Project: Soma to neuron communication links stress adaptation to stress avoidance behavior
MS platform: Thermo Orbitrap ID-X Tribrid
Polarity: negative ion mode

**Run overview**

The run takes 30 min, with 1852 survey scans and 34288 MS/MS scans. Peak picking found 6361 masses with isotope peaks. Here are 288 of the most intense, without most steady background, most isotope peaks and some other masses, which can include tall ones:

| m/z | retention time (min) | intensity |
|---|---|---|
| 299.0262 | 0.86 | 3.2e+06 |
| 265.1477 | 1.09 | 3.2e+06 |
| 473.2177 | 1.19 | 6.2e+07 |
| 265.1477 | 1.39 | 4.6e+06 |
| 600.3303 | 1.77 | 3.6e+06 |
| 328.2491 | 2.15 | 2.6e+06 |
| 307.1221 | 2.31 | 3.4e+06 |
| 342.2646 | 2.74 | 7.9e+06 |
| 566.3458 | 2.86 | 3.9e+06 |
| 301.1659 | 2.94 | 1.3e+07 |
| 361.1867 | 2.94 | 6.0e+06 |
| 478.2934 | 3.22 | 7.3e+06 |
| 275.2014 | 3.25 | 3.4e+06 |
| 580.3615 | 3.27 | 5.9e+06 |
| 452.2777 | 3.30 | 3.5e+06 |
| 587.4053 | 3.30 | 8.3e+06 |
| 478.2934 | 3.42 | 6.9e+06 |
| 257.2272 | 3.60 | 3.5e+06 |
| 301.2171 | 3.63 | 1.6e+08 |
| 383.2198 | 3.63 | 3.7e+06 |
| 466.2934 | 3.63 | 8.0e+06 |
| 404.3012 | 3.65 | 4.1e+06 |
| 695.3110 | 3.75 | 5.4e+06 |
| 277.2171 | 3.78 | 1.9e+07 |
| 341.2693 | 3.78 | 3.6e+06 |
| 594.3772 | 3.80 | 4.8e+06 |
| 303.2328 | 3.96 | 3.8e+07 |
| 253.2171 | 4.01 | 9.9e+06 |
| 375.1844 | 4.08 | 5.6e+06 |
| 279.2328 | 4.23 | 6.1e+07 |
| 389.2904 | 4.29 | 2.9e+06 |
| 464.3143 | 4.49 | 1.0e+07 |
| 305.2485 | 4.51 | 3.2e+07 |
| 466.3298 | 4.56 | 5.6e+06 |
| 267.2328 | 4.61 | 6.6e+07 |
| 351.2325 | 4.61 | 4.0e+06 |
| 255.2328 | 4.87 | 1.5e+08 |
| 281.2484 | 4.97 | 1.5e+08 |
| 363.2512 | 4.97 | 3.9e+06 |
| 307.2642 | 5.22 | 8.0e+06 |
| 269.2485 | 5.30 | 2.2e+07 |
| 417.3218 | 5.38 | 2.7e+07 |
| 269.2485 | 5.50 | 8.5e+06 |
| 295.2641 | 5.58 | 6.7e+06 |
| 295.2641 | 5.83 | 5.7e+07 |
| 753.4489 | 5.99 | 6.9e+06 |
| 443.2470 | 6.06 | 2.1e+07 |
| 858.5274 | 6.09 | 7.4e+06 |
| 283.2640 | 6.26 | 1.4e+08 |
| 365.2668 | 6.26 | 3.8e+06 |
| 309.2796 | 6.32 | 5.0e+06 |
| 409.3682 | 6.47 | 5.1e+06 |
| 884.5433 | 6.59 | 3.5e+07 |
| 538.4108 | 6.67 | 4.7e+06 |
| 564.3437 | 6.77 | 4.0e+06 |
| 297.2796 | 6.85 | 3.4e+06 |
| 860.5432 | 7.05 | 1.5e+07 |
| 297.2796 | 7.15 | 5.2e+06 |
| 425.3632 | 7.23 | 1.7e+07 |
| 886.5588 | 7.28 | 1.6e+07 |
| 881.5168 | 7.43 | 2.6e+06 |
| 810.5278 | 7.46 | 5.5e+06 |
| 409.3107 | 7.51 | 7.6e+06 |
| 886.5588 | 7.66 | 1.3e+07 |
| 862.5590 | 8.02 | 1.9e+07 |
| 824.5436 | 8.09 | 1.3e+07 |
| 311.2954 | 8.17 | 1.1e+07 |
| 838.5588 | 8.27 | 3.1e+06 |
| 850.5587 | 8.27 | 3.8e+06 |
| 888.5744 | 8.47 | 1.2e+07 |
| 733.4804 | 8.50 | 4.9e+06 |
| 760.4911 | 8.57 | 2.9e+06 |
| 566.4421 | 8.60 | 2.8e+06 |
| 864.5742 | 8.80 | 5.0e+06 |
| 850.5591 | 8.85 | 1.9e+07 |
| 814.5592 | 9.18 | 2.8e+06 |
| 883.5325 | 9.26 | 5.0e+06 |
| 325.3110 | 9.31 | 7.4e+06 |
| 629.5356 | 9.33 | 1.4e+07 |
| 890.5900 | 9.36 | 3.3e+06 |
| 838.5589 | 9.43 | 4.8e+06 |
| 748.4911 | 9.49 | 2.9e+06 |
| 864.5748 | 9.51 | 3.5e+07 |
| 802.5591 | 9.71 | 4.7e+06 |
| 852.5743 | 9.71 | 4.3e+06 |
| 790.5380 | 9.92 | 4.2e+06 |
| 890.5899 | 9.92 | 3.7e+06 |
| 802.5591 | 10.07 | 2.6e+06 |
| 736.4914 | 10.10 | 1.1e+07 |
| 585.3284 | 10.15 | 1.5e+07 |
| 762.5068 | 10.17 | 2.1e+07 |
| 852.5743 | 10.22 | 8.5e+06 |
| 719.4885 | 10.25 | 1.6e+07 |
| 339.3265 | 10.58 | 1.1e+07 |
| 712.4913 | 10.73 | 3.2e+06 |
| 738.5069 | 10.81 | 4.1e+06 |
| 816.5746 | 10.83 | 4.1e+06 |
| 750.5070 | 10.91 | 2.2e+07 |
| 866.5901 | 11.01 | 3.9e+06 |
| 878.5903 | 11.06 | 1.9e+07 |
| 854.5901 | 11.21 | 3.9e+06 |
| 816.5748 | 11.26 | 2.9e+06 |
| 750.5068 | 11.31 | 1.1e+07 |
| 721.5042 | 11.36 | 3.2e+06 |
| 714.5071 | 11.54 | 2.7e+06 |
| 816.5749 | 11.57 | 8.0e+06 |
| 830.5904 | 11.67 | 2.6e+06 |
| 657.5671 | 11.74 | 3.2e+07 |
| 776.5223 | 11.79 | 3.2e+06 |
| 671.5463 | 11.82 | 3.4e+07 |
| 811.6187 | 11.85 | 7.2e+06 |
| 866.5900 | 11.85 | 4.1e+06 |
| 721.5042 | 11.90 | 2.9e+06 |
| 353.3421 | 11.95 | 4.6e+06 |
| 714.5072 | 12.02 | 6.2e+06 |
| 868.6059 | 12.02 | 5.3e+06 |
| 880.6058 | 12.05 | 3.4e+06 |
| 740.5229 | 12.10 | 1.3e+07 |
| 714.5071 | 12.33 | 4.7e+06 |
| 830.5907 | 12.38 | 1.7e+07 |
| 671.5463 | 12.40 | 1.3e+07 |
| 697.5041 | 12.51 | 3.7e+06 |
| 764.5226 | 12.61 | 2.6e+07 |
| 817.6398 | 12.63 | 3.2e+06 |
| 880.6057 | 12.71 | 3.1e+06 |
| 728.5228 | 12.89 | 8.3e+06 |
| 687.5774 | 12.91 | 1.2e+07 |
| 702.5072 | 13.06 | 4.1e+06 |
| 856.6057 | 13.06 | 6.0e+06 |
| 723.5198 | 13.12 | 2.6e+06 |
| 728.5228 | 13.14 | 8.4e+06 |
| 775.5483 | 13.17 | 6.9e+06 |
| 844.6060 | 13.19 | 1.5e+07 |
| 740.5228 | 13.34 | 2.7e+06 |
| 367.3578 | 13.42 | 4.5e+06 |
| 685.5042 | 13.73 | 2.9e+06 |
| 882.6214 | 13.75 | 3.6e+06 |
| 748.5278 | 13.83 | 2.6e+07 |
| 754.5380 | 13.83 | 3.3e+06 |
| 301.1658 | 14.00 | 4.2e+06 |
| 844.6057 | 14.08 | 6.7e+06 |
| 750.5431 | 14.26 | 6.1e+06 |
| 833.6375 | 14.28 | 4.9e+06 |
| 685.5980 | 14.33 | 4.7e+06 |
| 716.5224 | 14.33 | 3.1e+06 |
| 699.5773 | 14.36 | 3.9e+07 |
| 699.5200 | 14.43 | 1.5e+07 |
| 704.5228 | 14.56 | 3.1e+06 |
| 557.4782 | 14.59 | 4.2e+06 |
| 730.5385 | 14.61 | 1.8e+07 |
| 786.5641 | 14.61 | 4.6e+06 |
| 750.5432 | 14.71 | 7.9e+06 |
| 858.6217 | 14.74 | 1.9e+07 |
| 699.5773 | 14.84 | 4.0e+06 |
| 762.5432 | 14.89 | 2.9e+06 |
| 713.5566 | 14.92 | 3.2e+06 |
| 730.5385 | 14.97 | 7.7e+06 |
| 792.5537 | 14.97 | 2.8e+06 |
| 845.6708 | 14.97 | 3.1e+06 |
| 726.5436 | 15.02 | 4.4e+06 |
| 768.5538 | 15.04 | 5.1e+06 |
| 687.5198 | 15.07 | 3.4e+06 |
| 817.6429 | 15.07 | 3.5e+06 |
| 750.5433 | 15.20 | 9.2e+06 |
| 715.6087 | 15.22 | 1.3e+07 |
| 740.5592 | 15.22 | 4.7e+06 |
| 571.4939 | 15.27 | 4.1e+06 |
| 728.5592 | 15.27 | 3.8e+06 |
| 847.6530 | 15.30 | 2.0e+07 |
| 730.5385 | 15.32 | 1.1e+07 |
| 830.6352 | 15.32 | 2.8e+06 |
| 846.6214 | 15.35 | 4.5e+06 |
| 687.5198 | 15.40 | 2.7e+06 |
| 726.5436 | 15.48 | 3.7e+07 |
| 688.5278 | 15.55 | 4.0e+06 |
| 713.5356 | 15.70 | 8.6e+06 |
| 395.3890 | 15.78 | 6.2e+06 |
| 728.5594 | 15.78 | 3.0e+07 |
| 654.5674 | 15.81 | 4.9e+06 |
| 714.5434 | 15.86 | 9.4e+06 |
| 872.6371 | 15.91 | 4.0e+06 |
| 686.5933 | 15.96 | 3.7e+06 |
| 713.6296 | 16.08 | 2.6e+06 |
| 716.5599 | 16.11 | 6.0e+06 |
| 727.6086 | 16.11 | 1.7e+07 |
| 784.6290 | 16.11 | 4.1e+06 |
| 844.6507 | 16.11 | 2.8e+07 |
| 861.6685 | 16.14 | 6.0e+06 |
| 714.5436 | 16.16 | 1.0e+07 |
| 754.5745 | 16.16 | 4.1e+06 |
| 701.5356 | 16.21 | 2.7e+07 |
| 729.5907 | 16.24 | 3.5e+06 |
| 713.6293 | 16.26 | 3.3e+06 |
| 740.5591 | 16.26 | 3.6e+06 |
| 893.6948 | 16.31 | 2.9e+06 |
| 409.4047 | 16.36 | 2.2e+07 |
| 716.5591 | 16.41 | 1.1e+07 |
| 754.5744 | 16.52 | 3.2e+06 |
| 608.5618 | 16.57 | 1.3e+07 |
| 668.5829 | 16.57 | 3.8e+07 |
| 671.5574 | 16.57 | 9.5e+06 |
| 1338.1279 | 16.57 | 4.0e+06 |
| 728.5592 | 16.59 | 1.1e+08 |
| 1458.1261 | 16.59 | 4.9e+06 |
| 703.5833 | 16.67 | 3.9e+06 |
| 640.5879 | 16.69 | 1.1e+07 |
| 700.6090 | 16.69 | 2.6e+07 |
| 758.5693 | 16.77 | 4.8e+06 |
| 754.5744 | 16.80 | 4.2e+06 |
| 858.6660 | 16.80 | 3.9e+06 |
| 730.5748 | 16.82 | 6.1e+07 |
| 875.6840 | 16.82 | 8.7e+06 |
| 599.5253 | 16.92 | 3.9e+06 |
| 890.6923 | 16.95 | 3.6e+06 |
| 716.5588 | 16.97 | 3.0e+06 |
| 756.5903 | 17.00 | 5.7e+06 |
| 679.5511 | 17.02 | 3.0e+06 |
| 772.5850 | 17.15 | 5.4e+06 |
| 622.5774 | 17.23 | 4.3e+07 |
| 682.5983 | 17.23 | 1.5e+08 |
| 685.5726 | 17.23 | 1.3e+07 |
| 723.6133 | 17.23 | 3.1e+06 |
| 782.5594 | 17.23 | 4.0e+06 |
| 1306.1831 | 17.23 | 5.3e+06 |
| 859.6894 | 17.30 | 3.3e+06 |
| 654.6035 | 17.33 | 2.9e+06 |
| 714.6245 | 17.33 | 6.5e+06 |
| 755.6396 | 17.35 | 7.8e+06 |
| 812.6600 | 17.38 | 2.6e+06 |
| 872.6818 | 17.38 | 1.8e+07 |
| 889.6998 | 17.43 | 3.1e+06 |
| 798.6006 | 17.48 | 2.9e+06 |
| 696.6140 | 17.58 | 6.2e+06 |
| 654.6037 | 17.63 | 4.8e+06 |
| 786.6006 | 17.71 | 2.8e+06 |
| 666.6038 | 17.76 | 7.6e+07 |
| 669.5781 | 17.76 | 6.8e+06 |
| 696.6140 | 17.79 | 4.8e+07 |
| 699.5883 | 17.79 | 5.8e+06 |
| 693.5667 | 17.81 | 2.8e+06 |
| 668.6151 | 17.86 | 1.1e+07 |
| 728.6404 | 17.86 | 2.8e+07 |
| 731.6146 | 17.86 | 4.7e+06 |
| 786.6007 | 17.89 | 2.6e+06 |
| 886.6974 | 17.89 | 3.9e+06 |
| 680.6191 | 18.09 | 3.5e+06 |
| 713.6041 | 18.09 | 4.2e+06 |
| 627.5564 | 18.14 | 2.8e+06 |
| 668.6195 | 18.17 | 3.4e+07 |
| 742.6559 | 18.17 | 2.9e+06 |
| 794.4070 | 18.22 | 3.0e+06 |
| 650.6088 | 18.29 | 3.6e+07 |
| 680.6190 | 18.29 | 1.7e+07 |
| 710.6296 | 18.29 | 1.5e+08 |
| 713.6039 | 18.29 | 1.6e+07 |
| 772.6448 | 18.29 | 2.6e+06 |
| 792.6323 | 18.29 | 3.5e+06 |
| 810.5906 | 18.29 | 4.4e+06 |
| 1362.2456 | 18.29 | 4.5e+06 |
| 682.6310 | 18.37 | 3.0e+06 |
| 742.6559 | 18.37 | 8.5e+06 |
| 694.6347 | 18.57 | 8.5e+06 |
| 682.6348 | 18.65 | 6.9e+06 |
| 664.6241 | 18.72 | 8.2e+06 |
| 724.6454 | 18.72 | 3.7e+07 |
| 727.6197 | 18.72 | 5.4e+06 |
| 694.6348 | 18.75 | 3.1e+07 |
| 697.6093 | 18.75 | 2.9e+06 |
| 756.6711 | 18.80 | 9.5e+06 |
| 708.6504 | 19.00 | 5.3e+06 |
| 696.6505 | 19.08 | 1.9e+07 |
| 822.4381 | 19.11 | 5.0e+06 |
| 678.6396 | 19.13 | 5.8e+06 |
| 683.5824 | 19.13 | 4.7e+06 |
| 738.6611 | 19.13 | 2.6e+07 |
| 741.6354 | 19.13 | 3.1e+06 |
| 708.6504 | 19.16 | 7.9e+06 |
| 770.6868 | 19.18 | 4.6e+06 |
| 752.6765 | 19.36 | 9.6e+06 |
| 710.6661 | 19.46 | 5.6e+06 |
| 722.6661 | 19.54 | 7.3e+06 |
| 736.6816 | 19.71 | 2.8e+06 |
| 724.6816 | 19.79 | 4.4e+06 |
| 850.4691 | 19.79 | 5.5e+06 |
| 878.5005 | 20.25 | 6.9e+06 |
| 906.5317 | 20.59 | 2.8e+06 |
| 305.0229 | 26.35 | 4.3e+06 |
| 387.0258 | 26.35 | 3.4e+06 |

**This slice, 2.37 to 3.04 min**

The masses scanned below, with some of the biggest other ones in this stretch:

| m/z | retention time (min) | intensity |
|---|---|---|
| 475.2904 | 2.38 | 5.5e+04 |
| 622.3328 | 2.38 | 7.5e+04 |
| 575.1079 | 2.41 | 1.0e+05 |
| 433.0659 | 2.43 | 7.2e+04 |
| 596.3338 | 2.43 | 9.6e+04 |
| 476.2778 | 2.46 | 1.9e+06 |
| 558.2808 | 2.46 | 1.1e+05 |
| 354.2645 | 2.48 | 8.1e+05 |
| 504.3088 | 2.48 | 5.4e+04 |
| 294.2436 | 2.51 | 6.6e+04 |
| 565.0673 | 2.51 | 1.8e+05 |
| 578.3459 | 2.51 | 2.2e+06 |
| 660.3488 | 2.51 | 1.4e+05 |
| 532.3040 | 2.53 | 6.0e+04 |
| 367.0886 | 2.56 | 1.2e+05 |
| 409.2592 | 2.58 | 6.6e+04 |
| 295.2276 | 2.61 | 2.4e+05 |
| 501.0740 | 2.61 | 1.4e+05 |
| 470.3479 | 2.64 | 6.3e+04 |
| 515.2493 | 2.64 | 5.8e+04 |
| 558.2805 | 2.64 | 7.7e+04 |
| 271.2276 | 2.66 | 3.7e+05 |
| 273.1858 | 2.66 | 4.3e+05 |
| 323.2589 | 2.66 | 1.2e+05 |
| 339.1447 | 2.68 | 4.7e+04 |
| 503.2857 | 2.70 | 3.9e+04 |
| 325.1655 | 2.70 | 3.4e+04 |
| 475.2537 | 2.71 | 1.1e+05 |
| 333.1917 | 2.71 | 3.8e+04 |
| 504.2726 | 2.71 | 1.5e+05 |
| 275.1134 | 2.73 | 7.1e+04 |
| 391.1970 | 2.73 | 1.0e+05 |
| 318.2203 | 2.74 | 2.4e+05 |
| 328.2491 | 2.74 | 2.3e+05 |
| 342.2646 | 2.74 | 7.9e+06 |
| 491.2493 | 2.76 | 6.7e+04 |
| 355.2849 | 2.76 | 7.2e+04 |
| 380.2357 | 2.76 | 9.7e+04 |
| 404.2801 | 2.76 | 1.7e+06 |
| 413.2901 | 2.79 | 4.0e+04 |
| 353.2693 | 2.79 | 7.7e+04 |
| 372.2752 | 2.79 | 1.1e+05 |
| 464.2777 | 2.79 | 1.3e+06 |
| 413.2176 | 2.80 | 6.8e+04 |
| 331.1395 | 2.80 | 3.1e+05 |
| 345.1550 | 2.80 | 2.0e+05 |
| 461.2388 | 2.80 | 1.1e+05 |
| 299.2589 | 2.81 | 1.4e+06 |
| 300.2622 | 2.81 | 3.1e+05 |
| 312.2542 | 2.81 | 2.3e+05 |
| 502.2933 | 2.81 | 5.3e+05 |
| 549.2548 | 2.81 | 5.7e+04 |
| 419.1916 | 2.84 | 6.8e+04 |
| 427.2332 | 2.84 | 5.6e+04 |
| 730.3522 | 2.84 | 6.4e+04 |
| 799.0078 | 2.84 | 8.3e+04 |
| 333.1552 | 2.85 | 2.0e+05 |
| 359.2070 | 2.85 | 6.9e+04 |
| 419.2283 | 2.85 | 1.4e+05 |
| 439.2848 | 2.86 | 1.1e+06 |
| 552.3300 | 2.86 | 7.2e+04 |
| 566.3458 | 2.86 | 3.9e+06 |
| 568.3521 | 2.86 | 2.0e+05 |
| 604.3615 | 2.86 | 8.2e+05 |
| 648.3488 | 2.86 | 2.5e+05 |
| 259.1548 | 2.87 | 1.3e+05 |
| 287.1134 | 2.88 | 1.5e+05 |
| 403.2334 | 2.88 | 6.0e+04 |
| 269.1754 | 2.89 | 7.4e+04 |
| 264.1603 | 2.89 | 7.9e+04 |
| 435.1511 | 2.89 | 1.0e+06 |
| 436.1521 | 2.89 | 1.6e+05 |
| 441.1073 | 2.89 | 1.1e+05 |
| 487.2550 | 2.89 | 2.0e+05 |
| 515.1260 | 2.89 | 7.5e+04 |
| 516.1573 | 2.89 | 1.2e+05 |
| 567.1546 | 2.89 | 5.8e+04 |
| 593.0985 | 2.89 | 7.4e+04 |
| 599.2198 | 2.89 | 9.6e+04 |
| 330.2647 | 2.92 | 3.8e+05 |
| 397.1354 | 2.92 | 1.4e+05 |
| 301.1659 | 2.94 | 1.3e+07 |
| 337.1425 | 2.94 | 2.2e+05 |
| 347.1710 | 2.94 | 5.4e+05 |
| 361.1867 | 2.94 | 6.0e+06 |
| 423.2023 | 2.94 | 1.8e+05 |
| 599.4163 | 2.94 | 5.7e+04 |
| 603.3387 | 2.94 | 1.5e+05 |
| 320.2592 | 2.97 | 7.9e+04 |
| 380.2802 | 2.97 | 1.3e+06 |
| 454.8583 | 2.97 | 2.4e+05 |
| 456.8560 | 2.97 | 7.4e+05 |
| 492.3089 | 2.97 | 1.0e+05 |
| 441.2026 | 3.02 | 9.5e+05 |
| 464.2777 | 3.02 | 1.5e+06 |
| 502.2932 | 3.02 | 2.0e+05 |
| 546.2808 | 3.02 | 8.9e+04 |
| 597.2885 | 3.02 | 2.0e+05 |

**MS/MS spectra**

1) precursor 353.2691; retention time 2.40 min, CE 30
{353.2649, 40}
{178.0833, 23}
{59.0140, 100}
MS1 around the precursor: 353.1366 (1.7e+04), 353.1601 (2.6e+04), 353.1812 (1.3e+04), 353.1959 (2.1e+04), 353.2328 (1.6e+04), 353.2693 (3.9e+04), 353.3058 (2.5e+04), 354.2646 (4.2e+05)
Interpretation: Ion formula C21H37O4-; adduct and structure open. This scan alone may not settle the call. (p = 0.96) The spectrum may be mixed.
Structure candidates, most likely first:
Octadeca-3,13-dienyl acetate, CCCCC=CCCCCCCCCC=CCCOC(C)=O as [M+HCOO]- 8%
3-[(Z)-octadec-9-enoxy]-3-oxopropanoic acid, CCCCCCCCC=CCCCCCCCCOC(=O)CC(=O)O as [M-H]- 3%
none of these 89%
Fragment ions:
59.0140 C2H3O2-

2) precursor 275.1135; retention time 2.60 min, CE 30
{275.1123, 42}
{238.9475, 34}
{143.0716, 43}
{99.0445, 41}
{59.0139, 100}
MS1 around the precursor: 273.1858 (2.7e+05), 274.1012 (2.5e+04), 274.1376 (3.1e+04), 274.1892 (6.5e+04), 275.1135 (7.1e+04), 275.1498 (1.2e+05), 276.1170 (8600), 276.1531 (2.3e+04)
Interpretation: Ion formula C12H19O7-; adduct and structure open. This scan alone may not settle the call. (p = 0.90) The spectrum may be mixed.
Fragment ions:
275.1123 precursor
143.0716 C7H11O3-
99.0445 C5H7O2-
59.0139 C2H3O2-

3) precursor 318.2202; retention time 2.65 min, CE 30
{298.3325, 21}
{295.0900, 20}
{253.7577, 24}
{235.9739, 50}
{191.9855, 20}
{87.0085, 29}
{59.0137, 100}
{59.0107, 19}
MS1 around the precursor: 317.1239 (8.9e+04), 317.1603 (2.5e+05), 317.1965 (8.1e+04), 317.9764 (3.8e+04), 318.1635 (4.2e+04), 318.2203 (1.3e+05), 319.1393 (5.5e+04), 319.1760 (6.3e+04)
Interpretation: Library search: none. Formula: undetermined.

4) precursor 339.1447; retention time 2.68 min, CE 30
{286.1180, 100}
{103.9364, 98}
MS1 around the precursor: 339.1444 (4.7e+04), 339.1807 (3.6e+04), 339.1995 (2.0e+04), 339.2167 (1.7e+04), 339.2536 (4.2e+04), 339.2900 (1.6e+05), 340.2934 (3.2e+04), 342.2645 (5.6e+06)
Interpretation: Tentative composition C17H23O7-. Another ion of the same compound would help confirm this. The spectrum may be mixed.

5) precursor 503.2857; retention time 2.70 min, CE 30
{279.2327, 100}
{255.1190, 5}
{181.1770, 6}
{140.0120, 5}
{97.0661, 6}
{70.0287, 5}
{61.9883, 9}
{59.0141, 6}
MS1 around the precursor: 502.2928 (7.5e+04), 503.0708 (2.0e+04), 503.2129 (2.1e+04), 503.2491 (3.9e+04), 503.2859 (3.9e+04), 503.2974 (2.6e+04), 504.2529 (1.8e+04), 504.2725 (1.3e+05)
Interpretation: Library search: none. Formula: undetermined. The spectrum may be mixed.

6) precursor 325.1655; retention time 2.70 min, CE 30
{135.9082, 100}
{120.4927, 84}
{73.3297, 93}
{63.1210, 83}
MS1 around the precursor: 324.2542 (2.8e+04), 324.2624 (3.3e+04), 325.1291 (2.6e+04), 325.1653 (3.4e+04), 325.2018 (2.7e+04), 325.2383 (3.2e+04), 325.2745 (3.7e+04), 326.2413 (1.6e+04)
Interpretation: Tentative composition C17H25O6-. Another ion of the same compound would help confirm this. The spectrum may be mixed.

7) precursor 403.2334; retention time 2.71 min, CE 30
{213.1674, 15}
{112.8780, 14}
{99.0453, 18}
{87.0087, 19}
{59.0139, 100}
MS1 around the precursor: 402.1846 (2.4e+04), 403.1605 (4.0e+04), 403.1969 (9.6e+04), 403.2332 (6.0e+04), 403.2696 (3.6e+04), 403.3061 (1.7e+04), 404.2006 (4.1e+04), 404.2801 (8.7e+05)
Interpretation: Tentative composition C20H35O8-. (p = 0.88) The spectrum may be mixed.
Fragment ions:
99.0453 C5H7O2-
87.0087 C3H3O3-
59.0139 C2H3O2-

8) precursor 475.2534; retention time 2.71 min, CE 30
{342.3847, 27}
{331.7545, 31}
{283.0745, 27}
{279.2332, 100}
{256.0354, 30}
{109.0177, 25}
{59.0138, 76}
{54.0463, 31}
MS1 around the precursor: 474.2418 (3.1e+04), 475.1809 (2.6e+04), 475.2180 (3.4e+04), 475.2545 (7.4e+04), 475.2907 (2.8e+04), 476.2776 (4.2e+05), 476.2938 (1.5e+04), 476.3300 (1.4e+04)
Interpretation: Tentative composition C23H39O10-. This scan alone may not settle the call. (p = 0.83) The spectrum may be mixed.
Fragment ions:
279.2332 C18H31O2-
59.0138 C2H3O2-

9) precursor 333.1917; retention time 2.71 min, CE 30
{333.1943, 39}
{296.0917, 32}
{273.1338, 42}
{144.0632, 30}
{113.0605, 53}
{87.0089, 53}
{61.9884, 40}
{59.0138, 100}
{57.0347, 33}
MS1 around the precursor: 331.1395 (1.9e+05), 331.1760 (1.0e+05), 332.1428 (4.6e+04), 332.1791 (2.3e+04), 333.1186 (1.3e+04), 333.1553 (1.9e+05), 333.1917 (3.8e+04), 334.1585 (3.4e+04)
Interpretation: Tentative composition C16H29O7-. This scan alone may not settle the call. (p = 0.89) The spectrum may be mixed.
Fragment ions:
333.1943 precursor
273.1338 C13H21O6- (loss of C3H8O)
113.0605 C6H9O2-
87.0089 C3H3O3-
59.0138 C2H3O2-
57.0347 C3H5O-

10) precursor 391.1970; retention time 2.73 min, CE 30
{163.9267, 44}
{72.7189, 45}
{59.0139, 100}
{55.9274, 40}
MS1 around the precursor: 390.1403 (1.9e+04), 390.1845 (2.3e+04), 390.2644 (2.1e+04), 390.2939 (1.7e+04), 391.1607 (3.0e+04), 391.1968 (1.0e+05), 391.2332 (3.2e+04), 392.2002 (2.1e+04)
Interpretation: Tentative composition C18H31O9-. This scan alone may not settle the call. Much of the strong signal is not assigned to this ion.

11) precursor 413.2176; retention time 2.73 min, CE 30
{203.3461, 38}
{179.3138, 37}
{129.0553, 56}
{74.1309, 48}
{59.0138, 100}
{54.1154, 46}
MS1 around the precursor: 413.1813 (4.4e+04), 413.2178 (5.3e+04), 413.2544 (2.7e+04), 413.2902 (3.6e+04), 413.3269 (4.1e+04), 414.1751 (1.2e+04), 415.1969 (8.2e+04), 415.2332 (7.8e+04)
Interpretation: Tentative composition C21H33O8-. This scan alone may not settle the call. Much of the strong signal is not assigned to this ion. The spectrum may be mixed.

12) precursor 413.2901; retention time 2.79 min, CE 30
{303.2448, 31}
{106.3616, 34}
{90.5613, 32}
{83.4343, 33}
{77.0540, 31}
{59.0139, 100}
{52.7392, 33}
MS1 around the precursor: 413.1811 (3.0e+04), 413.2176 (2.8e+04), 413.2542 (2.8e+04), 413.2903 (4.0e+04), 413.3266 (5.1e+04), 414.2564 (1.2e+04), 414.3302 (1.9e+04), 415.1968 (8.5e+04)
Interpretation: Tentative composition C23H41O6-. Much of the strong signal is not assigned to this ion. The spectrum may be mixed.

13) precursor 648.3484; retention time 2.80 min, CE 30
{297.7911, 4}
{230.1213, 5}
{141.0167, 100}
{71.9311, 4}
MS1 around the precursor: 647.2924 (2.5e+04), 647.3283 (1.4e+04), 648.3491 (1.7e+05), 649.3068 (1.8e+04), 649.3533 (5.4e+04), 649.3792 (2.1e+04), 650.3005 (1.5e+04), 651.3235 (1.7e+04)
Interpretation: Tentative composition C29H56NNaO11P-. Another ion of the same compound would help confirm this. (p = 0.54).
Fragment ions:
141.0167 C4H6NaO4-

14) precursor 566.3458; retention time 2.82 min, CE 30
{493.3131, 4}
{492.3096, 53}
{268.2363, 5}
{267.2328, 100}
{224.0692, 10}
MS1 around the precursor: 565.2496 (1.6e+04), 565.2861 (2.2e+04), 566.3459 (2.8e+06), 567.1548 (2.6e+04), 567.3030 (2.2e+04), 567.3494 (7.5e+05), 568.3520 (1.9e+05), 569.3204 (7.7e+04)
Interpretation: Ion formula C27H53NO9P-; adduct and structure open. (p = 1.00). Likely class: Glycerophospholipids.
Fragment ions:
492.3096 C24H47NO7P- (loss of C3H6O2)
267.2328 C17H31O2-
224.0692 C7H15NO5P-

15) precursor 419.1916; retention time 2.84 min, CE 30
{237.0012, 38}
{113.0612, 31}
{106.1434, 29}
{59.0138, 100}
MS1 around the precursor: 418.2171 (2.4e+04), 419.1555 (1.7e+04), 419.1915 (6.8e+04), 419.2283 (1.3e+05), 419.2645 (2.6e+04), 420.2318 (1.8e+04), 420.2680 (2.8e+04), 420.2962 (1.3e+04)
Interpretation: Tentative composition C19H31O10-. (p = 0.81) The spectrum may be mixed.
Fragment ions:
113.0612 C6H9O2-
59.0138 C2H3O2-

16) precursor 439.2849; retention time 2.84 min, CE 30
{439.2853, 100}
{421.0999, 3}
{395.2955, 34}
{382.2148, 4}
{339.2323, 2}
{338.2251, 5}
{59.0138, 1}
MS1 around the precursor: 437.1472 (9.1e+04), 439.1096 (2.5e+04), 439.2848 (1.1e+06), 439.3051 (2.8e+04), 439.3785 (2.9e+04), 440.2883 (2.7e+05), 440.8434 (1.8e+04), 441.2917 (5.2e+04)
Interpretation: Likely formula C28H40O4 ([M-H]-, ion C28H39O4-). (p = 0.89).
Fragment ions:
439.2853 precursor
395.2955 C27H39O2- (loss of CO2)
382.2148 C24H30O4-•
339.2323 C23H31O2-
338.2251 C23H30O2-•

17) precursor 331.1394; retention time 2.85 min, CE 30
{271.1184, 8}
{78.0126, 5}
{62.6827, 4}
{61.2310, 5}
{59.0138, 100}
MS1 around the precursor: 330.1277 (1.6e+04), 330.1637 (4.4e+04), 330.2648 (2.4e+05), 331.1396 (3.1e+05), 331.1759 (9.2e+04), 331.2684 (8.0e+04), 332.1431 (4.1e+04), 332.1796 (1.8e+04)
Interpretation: Ion formula C15H23O8-; adduct and structure open. (p = 0.98).
Fragment ions:
271.1184 C13H19O6- (loss of C2H4O2)
59.0138 C2H3O2-

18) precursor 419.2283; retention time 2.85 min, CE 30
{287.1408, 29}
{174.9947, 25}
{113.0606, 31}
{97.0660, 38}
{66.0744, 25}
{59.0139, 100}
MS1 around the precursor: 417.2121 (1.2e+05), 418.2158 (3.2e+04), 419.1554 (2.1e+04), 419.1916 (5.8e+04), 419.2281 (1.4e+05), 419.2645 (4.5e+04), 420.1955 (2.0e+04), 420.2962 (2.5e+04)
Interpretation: Ion formula C20H35O9-; adduct and structure open. (p = 0.94).
Fragment ions:
113.0606 C6H9O2-
97.0660 C6H9O-
59.0139 C2H3O2-

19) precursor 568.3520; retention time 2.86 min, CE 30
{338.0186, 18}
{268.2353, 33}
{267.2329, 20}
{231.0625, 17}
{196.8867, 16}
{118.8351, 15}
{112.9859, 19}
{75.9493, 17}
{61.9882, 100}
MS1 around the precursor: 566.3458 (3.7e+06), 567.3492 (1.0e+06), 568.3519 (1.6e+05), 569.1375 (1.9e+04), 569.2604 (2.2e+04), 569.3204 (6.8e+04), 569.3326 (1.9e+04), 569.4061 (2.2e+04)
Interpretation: Tentative composition C27H53NO9P-. What was isolated is the M+2 isotope of that ion.

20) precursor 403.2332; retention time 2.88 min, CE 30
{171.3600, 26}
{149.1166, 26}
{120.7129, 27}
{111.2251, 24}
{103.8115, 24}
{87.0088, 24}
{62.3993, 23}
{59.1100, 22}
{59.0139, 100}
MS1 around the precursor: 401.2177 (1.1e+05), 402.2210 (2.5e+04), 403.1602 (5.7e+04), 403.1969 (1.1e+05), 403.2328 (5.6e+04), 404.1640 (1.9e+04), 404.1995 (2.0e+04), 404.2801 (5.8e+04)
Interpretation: Ion formula C20H35O8-; adduct and structure open. Much of the strong signal is not assigned to this ion. The spectrum may be mixed.

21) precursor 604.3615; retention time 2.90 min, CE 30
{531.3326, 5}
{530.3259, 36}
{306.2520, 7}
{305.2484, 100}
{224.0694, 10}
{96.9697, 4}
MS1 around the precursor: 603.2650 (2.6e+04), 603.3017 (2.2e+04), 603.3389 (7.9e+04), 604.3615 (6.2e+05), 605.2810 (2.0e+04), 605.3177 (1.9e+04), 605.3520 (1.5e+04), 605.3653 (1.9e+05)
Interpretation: Likely formula C28H52NO7P ([M+CH3COO]-, ion C30H55NO9P-). (p = 0.86). Likely class: Glycerophospholipids.
Fragment ions:
530.3259 C27H49NO7P- (loss of C3H6O2)
305.2484 C20H33O2-
224.0694 C7H15NO5P-

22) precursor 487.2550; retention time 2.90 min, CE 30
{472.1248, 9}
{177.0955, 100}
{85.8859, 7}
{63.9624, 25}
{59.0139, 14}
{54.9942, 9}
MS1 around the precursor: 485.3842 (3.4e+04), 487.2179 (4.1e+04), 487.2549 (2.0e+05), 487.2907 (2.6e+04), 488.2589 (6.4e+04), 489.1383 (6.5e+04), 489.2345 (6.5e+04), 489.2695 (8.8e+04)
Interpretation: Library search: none. Formula candidates: C25H43O5S2- 0.10.

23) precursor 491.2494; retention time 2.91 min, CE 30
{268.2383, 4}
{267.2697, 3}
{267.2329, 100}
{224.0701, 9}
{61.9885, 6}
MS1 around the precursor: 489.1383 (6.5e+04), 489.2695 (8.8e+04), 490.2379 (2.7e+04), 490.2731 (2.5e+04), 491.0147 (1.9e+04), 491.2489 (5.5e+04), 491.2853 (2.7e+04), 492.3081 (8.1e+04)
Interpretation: Tentative composition C23H39O11-. Another ion of the same compound would help confirm this. (p = 0.62).
Fragment ions:
267.2329 C17H31O2-

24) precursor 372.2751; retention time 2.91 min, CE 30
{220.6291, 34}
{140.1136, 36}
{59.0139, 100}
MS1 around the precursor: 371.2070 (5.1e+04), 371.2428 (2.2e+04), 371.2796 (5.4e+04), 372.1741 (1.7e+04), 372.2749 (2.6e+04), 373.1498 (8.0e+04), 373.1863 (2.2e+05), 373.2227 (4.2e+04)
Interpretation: Ion formula C20H38NO5-; adduct and structure open. This scan alone may not settle the call. (p = 0.96).
Fragment ions:
59.0139 C2H3O2-

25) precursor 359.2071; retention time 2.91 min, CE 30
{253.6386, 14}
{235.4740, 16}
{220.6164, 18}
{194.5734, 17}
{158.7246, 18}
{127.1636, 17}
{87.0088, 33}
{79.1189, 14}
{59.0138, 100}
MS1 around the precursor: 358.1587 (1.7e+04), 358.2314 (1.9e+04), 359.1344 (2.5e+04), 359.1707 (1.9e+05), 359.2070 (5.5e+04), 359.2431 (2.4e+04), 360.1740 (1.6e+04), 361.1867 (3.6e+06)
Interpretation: Ion formula C18H31O7-; adduct and structure open. (p = 0.91) The spectrum may be mixed.
Fragment ions:
87.0088 C3H3O3-
59.0138 C2H3O2-

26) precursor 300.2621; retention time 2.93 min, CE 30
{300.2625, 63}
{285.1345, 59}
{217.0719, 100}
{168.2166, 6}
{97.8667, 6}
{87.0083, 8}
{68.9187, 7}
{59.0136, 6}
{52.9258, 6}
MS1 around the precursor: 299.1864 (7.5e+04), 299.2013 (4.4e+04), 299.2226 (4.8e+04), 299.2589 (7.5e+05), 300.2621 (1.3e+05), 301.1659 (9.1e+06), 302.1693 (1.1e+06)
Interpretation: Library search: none. Formula: undetermined.

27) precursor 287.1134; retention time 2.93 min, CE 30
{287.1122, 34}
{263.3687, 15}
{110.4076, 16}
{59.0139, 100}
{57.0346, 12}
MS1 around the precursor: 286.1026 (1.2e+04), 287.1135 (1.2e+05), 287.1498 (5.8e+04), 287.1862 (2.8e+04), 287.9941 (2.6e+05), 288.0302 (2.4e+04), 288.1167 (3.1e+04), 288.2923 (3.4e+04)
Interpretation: Ion formula C13H19O7-; adduct and structure open. This scan alone may not settle the call. (p = 0.94).
Fragment ions:
287.1122 precursor
59.0139 C2H3O2-
57.0346 C3H5O-

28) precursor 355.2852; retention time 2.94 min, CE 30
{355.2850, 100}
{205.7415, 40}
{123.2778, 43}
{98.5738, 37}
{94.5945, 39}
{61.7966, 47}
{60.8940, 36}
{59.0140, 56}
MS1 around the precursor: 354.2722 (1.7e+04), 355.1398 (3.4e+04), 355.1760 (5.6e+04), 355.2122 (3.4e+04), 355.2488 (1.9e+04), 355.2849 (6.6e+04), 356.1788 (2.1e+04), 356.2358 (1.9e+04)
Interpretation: Ion formula C21H39O4-; adduct and structure open. This scan alone may not settle the call. Much of the strong signal is not assigned to this ion. The spectrum may be mixed.

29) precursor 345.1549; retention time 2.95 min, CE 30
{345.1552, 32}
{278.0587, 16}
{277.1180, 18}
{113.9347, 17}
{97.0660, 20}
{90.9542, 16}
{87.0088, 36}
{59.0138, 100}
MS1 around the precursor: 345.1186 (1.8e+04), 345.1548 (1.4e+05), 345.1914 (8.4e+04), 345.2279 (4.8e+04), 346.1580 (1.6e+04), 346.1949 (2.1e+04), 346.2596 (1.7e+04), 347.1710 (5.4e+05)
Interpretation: Tentative composition C16H25O8-. (p = 0.81) The spectrum may be mixed.
Fragment ions:
345.1552 precursor
97.0660 C6H9O-
87.0088 C3H3O3-
59.0138 C2H3O2-

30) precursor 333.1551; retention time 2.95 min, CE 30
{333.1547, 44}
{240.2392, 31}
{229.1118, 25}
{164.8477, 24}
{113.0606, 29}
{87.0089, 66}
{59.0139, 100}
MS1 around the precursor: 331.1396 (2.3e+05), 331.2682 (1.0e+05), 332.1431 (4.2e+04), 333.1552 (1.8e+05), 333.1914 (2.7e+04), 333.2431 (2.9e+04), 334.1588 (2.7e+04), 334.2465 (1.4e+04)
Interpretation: Tentative composition C15H25O8-. (p = 0.55).
Fragment ions:
333.1547 precursor
113.0606 C6H9O2-
87.0089 C3H3O3-
59.0139 C2H3O2-

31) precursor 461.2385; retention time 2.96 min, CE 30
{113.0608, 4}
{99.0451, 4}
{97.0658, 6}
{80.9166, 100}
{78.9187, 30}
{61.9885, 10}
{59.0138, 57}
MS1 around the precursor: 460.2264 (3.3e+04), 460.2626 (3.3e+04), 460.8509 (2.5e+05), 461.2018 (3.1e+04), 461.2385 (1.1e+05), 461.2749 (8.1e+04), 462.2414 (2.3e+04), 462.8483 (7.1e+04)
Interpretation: Ion formula C22H37O10-; adduct and structure open. This scan alone may not settle the call. Much of the strong signal is not assigned to this ion. The spectrum may be mixed.

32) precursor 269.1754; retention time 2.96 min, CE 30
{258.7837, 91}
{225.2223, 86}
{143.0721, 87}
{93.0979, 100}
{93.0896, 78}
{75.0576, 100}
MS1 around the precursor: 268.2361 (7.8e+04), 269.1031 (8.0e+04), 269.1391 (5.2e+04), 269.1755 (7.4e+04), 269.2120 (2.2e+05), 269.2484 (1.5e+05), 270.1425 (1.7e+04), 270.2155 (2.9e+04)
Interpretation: Tentative composition C15H25O4-. The spectrum may be mixed.

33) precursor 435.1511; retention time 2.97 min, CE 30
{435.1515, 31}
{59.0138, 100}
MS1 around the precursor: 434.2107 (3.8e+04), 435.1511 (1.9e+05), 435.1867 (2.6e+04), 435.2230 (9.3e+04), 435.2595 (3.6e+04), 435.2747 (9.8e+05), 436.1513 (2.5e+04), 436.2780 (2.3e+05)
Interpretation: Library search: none. Formula candidates: C29H24O2P- 0.62; C19H23N4O8- 0.37. The spectrum may be mixed.

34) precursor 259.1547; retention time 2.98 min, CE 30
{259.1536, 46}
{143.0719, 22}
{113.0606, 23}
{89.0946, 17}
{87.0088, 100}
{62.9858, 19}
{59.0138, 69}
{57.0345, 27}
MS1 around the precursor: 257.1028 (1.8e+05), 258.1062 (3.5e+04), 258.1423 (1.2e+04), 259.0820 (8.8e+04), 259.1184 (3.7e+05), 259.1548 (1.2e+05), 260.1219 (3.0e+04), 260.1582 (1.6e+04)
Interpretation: Ion formula C13H23O5-; adduct and structure open. (p = 0.99).
Fragment ions:
259.1536 precursor
143.0719 C7H11O3-
113.0606 C6H9O2-
87.0088 C3H3O3-
59.0138 C2H3O2-
57.0345 C3H5O-

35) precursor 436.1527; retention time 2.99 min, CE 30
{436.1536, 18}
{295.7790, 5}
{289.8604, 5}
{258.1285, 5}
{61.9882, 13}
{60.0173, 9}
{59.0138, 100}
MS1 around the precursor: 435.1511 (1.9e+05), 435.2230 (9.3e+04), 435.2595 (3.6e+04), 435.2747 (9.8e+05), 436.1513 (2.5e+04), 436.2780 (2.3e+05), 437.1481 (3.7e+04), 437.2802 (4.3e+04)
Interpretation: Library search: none. Formula candidates: C21H27NO7P- 0.52. Under C21H27NO7P-: fragments: 258.1285 C19H16N-, 59.0138 C2H3O2-. The spectrum may be mixed.

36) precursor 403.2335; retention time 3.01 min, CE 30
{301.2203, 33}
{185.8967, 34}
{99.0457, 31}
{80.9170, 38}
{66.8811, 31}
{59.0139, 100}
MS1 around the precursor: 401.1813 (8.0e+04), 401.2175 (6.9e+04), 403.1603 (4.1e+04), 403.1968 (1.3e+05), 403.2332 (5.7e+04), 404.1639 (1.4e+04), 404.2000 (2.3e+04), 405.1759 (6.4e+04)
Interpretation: Ion formula C20H35O8-; adduct and structure open. This scan alone may not settle the call. The spectrum may be mixed.

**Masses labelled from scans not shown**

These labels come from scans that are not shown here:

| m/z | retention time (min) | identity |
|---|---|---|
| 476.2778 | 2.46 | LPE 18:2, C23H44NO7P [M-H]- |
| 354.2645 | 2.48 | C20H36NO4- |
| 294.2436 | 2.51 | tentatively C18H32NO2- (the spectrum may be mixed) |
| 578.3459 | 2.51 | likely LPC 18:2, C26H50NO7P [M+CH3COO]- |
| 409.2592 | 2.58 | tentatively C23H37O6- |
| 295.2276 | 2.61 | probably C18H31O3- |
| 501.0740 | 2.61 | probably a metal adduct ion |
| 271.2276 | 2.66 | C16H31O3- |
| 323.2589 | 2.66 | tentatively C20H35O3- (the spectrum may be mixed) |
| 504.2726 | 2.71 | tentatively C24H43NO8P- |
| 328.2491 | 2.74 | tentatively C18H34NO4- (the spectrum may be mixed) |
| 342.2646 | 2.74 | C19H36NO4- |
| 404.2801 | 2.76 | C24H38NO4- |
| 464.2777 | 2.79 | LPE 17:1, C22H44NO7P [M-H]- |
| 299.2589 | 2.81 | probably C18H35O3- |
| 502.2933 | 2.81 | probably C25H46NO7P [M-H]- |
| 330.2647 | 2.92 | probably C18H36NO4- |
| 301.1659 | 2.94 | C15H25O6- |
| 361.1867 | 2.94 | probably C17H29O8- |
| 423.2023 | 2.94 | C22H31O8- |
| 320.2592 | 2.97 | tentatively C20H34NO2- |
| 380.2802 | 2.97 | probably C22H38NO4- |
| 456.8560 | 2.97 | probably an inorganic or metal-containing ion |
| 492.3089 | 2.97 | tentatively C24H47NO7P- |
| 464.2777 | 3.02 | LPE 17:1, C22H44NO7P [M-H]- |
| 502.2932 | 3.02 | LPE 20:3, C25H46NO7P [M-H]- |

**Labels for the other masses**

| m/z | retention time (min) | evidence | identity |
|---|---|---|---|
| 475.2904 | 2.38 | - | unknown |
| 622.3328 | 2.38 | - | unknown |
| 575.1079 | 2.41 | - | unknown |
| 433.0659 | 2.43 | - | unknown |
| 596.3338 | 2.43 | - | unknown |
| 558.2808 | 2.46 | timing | probably [M-H+CH3COONa]- of the molecule that gives 476.2778 (LPE 18:2) |
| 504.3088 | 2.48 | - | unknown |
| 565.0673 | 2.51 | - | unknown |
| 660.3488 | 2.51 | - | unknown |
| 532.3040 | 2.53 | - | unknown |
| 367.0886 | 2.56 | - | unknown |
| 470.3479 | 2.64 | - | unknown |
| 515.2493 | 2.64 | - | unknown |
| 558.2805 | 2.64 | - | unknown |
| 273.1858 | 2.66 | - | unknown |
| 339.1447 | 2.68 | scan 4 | tentatively C17H23O7- (the spectrum may be mixed) |
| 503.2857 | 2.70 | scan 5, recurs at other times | unknown (perhaps background, or a peak's tail) |
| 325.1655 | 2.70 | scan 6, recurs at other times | tentatively C17H25O6- (the spectrum may be mixed) (perhaps background, or a peak's tail) |
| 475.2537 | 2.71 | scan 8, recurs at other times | tentatively C23H39O10- (the spectrum may be mixed) (perhaps background, or a peak's tail) |
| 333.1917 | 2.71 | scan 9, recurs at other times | tentatively C16H29O7- (the spectrum may be mixed) (perhaps background, or a peak's tail) |
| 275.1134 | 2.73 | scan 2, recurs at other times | probably C12H19O7- (the spectrum may be mixed) (perhaps background, or a peak's tail) |
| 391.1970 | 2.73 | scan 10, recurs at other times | tentatively C18H31O9- (the spectrum may be mixed) (perhaps background, or a peak's tail) |
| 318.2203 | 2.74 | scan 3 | unknown |
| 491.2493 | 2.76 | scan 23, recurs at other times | tentatively C23H39O11- (perhaps background, or a peak's tail) |
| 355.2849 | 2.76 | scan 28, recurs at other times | probably C21H39O4- (the spectrum may be mixed) (perhaps background, or a peak's tail) |
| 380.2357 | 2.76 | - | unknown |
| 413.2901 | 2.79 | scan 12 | tentatively C23H41O6- (the spectrum may be mixed) |
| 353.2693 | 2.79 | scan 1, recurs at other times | probably C21H37O4- (the spectrum may be mixed) (perhaps background, or a peak's tail) |
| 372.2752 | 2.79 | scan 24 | probably C20H38NO5- |
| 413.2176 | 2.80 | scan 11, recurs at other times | tentatively C21H33O8- (the spectrum may be mixed) (perhaps background, or a peak's tail) |
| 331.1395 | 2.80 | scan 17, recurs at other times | C15H23O8- (perhaps background, or a peak's tail) |
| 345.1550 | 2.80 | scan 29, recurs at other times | tentatively C16H25O8- (the spectrum may be mixed) (perhaps background, or a peak's tail) |
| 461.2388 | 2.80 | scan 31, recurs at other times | probably C22H37O10- (the spectrum may be mixed) (perhaps background, or a peak's tail) |
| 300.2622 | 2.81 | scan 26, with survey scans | probably an isotope peak of 299.2589 |
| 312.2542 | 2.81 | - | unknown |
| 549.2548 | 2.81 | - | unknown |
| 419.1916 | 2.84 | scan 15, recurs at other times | tentatively C19H31O10- (the spectrum may be mixed) (perhaps background, or a peak's tail) |
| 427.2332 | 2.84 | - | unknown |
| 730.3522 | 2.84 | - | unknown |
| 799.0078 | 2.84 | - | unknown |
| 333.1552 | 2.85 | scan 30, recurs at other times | tentatively C15H25O8- (perhaps background, or a peak's tail) |
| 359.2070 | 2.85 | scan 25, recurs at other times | C18H31O7- (the spectrum may be mixed) (perhaps background, or a peak's tail) |
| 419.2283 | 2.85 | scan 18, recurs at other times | C20H35O9- (perhaps background, or a peak's tail) |
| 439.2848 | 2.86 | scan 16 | probably C28H40O4 [M-H]- |
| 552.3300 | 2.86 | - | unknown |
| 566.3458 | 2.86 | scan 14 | C27H53NO9P- |
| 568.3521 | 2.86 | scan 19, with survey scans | probably an isotope peak of 566.3458 |
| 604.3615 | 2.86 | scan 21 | probably C28H52NO7P [M+CH3COO]- |
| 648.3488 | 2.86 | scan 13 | tentatively C29H56NNaO11P- |
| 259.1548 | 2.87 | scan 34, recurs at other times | C13H23O5- (perhaps background, or a peak's tail) |
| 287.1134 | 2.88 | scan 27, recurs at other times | probably C13H19O7- (perhaps background, or a peak's tail) |
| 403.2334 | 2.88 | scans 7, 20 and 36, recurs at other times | tentatively C20H35O8- (the spectrum may be mixed) (perhaps background, or a peak's tail) |
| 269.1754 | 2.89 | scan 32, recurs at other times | tentatively C15H25O4- (the spectrum may be mixed) (perhaps background, or a peak's tail) |
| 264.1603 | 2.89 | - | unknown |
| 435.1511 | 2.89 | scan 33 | unknown |
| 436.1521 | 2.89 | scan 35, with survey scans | probably an isotope peak of 435.1511 |
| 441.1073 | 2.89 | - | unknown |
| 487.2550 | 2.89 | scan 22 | unknown |
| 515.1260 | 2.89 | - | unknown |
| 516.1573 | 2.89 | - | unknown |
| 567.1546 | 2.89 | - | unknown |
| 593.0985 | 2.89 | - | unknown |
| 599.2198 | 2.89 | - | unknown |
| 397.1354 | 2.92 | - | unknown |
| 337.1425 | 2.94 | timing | probably [M+Cl]- of the molecule that gives 301.1659 (C15H26O6) |
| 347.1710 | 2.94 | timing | probably [M+HCOO]- of the molecule that gives 301.1659 (C15H26O6) |
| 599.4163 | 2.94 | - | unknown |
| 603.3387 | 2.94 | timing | probably [2M-H]- of the molecule that gives 301.1659 (C15H26O6) |
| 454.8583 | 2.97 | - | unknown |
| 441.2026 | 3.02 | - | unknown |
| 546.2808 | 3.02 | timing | probably [M-H+CH3COONa]- of the molecule that gives 464.2777 (LPE 17:1) |
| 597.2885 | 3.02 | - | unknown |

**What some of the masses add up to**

- At 2.46 min, 2 masses probably come from one molecule, LPE 18:2 (C23H44NO7P): 476.2778 [M-H]- and 558.2808 [M-H+CH3COONa]-.
- At 2.94 min, 4 masses probably come from one molecule, C15H26O6: 301.1659 [M-H]-, 347.1710 [M+HCOO]-, 337.1425 [M+Cl]- and 603.3387 [2M-H]-.
- At 3.02 min, 2 masses probably come from one molecule, LPE 17:1 (C22H44NO7P): 464.2777 [M-H]- and 546.2808 [M-H+CH3COONa]-.